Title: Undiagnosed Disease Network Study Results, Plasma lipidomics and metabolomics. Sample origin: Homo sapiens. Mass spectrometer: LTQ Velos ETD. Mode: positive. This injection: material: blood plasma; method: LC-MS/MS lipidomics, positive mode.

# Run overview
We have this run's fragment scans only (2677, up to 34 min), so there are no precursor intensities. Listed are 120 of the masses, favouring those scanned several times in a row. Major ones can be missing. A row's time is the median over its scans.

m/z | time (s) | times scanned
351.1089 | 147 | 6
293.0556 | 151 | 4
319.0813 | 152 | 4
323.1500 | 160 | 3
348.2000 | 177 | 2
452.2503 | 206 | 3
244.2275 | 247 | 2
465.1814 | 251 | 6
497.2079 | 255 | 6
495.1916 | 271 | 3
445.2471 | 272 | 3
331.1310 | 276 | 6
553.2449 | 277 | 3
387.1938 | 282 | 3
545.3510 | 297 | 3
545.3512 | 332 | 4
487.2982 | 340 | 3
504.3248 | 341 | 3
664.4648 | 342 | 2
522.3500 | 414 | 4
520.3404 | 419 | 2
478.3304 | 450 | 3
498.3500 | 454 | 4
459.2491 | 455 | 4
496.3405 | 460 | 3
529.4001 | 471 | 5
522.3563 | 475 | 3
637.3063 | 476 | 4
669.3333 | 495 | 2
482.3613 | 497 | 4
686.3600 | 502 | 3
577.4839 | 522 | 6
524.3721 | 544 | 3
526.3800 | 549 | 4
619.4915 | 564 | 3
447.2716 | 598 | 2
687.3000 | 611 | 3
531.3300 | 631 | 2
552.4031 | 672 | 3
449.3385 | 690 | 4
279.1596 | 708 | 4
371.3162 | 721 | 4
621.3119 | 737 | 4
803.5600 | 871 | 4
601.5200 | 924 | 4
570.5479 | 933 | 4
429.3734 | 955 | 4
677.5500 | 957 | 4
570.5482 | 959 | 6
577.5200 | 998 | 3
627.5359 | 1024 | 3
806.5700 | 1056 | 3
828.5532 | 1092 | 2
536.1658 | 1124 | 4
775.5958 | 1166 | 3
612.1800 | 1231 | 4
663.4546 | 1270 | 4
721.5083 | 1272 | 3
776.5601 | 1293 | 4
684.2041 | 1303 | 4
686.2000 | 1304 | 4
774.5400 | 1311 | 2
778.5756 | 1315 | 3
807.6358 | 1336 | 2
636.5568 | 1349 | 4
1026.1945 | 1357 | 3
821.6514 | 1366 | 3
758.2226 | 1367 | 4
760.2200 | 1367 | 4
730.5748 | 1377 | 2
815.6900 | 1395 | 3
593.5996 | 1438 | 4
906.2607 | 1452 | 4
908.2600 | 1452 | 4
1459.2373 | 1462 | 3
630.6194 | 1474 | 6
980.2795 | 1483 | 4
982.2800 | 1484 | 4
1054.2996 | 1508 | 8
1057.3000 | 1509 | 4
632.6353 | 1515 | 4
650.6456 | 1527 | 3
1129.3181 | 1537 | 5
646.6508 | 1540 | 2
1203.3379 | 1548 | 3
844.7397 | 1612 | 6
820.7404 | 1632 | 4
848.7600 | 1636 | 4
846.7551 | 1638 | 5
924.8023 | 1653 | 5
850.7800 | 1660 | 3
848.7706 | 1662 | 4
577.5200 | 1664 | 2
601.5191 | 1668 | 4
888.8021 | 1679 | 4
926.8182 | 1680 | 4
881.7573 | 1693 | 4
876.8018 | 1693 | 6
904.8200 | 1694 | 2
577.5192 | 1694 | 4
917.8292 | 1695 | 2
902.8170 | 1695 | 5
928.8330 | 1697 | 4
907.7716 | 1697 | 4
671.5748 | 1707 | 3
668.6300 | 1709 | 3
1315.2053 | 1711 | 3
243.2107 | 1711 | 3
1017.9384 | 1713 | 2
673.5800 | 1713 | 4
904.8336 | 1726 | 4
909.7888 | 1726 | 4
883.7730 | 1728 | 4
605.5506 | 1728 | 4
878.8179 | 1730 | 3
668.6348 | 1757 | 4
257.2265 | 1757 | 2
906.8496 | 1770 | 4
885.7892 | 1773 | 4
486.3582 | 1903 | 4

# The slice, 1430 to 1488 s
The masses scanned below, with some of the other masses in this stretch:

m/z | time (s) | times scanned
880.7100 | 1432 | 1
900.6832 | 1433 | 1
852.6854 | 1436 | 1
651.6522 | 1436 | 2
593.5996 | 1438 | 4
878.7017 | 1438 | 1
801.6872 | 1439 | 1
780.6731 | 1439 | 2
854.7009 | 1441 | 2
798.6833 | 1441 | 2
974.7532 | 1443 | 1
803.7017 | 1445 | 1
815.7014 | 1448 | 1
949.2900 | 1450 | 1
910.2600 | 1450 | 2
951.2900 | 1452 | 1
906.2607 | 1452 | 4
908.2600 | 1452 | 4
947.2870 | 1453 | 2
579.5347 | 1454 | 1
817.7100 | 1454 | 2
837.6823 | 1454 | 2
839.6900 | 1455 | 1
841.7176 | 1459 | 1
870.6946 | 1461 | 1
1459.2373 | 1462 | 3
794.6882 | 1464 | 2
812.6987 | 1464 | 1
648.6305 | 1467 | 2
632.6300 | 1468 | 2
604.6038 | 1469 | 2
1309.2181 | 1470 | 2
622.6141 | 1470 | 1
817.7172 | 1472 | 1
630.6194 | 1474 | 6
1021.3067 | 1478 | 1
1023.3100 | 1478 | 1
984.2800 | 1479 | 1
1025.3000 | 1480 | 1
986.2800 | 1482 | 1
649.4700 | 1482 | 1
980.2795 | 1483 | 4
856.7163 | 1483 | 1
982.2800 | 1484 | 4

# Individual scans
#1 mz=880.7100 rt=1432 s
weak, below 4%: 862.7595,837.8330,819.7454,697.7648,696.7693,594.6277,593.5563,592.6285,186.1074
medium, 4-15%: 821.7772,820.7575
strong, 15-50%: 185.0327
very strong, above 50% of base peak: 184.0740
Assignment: Tentatively the lipid PC O-44:5 (C52H96NO7P, [M+H]+). The selected precursor is its M+2 isotope peak. (p = 0.53)

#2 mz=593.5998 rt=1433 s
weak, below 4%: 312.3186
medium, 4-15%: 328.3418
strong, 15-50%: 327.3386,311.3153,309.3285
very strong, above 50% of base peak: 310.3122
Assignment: [M+H]+ of C38H76N2O2; probably CCCCCCCCCCCCCCCCCC(=O)NCCNC(=O)CCCCCCCCCCCCCCCCC or a near isomer. (p = 0.75).
Peak assignments:
  327.3386 = C20H43N2O+
  310.3122 = C20H40NO+
  309.3285 = C20H41N2+

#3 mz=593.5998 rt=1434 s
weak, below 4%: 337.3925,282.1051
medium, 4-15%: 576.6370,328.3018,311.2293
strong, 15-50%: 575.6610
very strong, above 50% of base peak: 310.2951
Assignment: Ion formula C38H77N2O2+; adduct and structure open. A better scan would help confirm this.

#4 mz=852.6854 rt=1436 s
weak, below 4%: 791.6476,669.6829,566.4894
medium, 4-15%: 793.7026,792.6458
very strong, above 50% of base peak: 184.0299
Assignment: Tentative composition C50H95NO7P+. A better scan would help confirm this.

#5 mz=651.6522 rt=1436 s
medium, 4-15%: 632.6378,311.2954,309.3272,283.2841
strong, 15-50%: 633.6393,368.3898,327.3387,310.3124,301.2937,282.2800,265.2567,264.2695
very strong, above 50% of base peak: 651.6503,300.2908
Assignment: Likely inorganic or metal-containing ion. A better scan would help confirm this. (p = 0.78)

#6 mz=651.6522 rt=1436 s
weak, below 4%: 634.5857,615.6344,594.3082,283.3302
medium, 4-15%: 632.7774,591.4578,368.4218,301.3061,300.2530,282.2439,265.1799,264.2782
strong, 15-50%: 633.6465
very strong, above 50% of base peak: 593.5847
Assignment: Likely inorganic or metal-containing ion. A better scan would help confirm this. (p = 0.78)

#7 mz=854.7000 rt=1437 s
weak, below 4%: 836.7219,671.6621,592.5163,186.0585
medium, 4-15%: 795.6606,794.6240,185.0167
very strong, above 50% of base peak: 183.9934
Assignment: Tentative composition C50H97NO7P+. A better scan would help confirm this.

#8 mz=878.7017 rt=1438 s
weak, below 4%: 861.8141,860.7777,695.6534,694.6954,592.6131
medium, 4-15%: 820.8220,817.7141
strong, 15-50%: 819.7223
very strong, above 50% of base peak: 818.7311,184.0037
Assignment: Probably PC O-44:5, C52H96NO7P, as [M+H]+. A better scan would help confirm this. (p = 0.73)

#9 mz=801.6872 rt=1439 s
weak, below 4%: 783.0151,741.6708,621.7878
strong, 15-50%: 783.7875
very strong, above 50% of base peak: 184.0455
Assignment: Tentative composition C46H94N2O6P+. A better scan would help confirm this. Some main peaks are unassigned, so the spectrum may be mixed.

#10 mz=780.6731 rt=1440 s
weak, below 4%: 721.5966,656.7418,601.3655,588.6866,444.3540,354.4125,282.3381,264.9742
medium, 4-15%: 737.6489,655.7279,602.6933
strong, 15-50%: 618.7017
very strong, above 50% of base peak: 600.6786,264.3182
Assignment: Ion formula C47H90NO7+; adduct and structure open. A better scan would help confirm this.

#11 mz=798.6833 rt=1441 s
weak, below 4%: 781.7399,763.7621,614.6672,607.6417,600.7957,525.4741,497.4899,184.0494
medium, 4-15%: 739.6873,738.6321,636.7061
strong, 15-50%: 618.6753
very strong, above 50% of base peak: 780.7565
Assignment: Tentative composition C47H92NO8+. A better scan would help confirm this.

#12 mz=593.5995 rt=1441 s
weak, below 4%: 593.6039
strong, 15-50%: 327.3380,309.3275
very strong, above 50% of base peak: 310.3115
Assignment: [M+H]+ of C38H76N2O2; probably CCCCCCCCCCCCCCCCCC(=O)NCCNC(=O)CCCCCCCCCCCCCCCCC or a near isomer. (p = 0.75). Likely class: Fatty Acyls.
Peak assignments:
  593.6039 = C38H77N2O2+ (precursor)
  327.3380 = C20H43N2O+
  310.3115 = C20H40NO+
  309.3275 = C20H41N2+

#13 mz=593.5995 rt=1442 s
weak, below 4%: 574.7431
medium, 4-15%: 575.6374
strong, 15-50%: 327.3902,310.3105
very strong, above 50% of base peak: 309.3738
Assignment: Tentative composition C38H77N2O2+. A better scan would help confirm this. Some main peaks are unassigned, so the spectrum may be mixed.

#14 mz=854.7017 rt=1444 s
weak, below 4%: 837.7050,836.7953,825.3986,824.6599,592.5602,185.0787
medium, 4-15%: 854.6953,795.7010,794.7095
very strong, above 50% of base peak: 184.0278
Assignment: Tentative composition C50H97NO7P+. A better scan would help confirm this.

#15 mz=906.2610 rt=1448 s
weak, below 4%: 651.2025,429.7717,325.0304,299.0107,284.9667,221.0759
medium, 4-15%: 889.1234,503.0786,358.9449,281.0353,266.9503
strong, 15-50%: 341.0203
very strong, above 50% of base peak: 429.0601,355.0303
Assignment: Likely siloxane background ion. A better scan would help confirm this. (p = 0.93)

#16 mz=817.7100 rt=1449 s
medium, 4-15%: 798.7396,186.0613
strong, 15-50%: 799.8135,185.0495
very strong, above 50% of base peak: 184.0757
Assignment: Tentatively the lipid SM 42:1;O2 (C47H95N2O6P, [M+H]+). The selected precursor is its M+2 isotope peak. (p = 0.58)

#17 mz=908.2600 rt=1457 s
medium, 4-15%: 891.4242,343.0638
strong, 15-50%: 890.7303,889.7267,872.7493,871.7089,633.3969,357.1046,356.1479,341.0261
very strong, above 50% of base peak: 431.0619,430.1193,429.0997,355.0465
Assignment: Likely siloxane background ion. A better scan would help confirm this. (p = 0.93)

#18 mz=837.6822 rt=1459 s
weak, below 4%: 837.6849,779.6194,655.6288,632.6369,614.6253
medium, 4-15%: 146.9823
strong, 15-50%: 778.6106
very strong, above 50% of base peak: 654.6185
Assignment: Probably SM 42:1;O2, C47H95N2O6P, as [M+Na]+. (p = 0.83).
Peak assignments:
  837.6849 = C47H95N2NaO6P+ (precursor)
  778.6106 = C44H86NNaO6P+ (C3H9N lost)
  146.9823 = C2H5NaO4P+

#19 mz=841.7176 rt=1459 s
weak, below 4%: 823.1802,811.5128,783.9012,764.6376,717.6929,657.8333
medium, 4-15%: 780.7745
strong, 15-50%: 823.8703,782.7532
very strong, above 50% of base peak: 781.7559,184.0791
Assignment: Ion formula C49H98N2O6P+; adduct and structure open. A better scan would help confirm this. Some main peaks are unassigned, so the spectrum may be mixed.

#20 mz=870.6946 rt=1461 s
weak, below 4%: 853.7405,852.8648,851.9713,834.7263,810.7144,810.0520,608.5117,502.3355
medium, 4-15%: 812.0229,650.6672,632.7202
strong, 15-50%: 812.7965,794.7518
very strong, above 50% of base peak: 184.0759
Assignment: Probably PC 42:2, C50H96NO8P, as [M+H]+. (p = 0.79).
Peak assignments:
  184.0759 = C12H10NO+

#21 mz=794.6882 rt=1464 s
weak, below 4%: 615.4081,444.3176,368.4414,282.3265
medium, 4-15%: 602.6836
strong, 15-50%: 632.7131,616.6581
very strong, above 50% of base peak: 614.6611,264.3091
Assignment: Probably HexCer 42:1;O2, C48H93NO8, as [M+H-H2O]+. (p = 0.78).
Peak assignments:
  614.6611 = C43H84N+

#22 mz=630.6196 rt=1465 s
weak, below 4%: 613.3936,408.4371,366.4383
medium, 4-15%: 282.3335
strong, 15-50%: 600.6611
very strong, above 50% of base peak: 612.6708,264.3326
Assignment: Tentative composition C42H80NO2+. A better scan would help confirm this. Some main peaks are unassigned, so the spectrum may be mixed.

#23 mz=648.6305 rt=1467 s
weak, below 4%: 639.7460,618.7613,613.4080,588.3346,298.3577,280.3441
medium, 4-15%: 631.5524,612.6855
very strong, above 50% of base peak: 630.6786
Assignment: Ion formula C42H82NO3+; adduct and structure open. A better scan would help confirm this. Some main peaks are unassigned, so the spectrum may be mixed.

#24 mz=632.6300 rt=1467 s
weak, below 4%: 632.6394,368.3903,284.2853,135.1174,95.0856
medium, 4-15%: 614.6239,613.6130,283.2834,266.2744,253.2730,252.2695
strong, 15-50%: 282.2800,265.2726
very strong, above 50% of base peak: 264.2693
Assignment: Likely inorganic or metal-containing ion. A better scan would help confirm this. (p = 0.77)

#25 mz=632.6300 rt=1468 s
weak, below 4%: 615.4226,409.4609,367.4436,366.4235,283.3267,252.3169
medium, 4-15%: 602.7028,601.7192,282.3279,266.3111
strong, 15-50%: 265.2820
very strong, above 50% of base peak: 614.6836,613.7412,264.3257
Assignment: Likely inorganic or metal-containing ion. A better scan would help confirm this. (p = 0.78)

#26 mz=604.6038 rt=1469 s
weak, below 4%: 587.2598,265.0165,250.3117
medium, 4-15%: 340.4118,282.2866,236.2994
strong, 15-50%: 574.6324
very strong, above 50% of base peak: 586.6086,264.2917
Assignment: Tentative composition C40H78NO2+. A better scan would help confirm this. Some main peaks are unassigned, so the spectrum may be mixed.

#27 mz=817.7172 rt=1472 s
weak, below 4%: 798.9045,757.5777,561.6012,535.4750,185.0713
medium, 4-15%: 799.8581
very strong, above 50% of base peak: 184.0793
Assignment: Tentative composition C47H98N2O6P+. A better scan would help confirm this. Some main peaks are unassigned, so the spectrum may be mixed.

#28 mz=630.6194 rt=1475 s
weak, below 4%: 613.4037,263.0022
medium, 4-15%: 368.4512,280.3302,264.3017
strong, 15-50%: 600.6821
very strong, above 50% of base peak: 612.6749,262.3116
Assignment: Ion formula C42H80NO2+; adduct and structure open. A better scan would help confirm this. Some main peaks are unassigned, so the spectrum may be mixed.

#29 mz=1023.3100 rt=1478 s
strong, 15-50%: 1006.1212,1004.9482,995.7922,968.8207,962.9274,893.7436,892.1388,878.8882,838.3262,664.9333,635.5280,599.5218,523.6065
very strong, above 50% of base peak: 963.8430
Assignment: Tentative composition C45H55N2O25+. Another ion of the same compound would help confirm this. Some main peaks are unassigned, so the spectrum may be mixed.

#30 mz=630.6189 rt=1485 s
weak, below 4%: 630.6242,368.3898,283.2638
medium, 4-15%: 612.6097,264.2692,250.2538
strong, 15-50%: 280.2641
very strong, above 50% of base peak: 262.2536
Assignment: Tentatively the lipid Cer 42:2;O2 (C42H81NO3, [M+H-H2O]+). (p = 0.65).
Peak assignments:
  630.6242 = C42H80NO2+ (precursor)
  612.6097 = C42H78NO+ (H2O lost)
  280.2641 = C18H34NO+
  264.2692 = C18H34N+
  262.2536 = C18H32N+
  250.2538 = C17H32N+

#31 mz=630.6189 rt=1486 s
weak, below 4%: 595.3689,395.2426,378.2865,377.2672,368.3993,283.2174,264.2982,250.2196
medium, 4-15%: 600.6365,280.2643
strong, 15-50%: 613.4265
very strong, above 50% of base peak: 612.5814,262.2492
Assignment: Ion formula C42H80NO2+; adduct and structure open. A better scan would help confirm this.

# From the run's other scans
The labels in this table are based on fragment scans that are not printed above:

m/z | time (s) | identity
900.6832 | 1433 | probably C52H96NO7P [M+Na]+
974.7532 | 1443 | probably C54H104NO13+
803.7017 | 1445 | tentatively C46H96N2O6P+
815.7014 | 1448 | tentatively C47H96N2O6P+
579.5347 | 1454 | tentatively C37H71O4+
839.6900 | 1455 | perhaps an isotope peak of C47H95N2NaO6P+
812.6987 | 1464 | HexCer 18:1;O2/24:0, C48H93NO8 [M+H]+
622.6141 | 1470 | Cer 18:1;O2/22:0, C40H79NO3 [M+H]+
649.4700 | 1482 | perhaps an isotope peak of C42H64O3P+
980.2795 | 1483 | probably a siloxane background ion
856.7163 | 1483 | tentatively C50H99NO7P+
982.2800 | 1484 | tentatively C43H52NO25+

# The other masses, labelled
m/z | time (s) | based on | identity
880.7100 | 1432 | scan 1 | perhaps an isotope peak of C52H97NO7P+
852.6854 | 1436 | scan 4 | tentatively C50H95NO7P+
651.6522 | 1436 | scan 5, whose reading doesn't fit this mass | unlabelled
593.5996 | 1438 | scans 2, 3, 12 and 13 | likely CCCCCCCCCCCCCCCCCC(=O)NCCNC(=O)CCCCCCCCCCCCCCCCC or an isomer, C38H76N2O2 [M+H]+, usually a lab contaminant
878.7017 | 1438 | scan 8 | likely PC O-44:5, C52H96NO7P [M+H]+
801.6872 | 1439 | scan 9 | tentatively C46H94N2O6P+ (the spectrum may be mixed)
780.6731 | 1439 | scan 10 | probably C47H90NO7+
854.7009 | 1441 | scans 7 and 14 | tentatively C50H97NO7P+
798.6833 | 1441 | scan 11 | tentatively C47H92NO8+
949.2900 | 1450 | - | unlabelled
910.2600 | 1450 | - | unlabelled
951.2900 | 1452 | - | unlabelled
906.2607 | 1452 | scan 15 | probably a siloxane background ion
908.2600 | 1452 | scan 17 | probably a siloxane background ion
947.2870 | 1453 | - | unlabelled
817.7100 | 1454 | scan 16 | perhaps an isotope peak of C47H96N2O6P+
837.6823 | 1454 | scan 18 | likely SM 42:1;O2, C47H95N2O6P [M+Na]+
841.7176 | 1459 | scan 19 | probably C49H98N2O6P+ (the spectrum may be mixed)
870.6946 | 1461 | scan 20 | likely PC 42:2, C50H96NO8P [M+H]+
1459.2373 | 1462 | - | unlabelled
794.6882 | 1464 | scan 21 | likely HexCer 42:1;O2, C48H93NO8 [M+H-H2O]+
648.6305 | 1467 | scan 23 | probably C42H82NO3+ (the spectrum may be mixed)
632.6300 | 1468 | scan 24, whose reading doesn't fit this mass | unlabelled
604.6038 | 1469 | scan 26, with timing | probably [M+H-H2O]+ of the molecule that gives 622.6141 (Cer 18:1;O2/22:0)
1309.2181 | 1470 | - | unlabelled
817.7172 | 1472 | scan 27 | tentatively C47H98N2O6P+ (the spectrum may be mixed)
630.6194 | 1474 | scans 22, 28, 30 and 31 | tentatively Cer 42:2;O2, C42H81NO3 [M+H-H2O]+
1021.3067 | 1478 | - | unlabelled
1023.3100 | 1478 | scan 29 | tentatively C45H55N2O25+ (the spectrum may be mixed)
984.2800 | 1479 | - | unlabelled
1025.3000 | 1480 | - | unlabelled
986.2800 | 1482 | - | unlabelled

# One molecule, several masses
- At 1470 s, 2 masses probably come from one molecule, Cer 18:1;O2/22:0 (C40H79NO3): 622.6141 [M+H]+ and 604.6038 [M+H-H2O]+.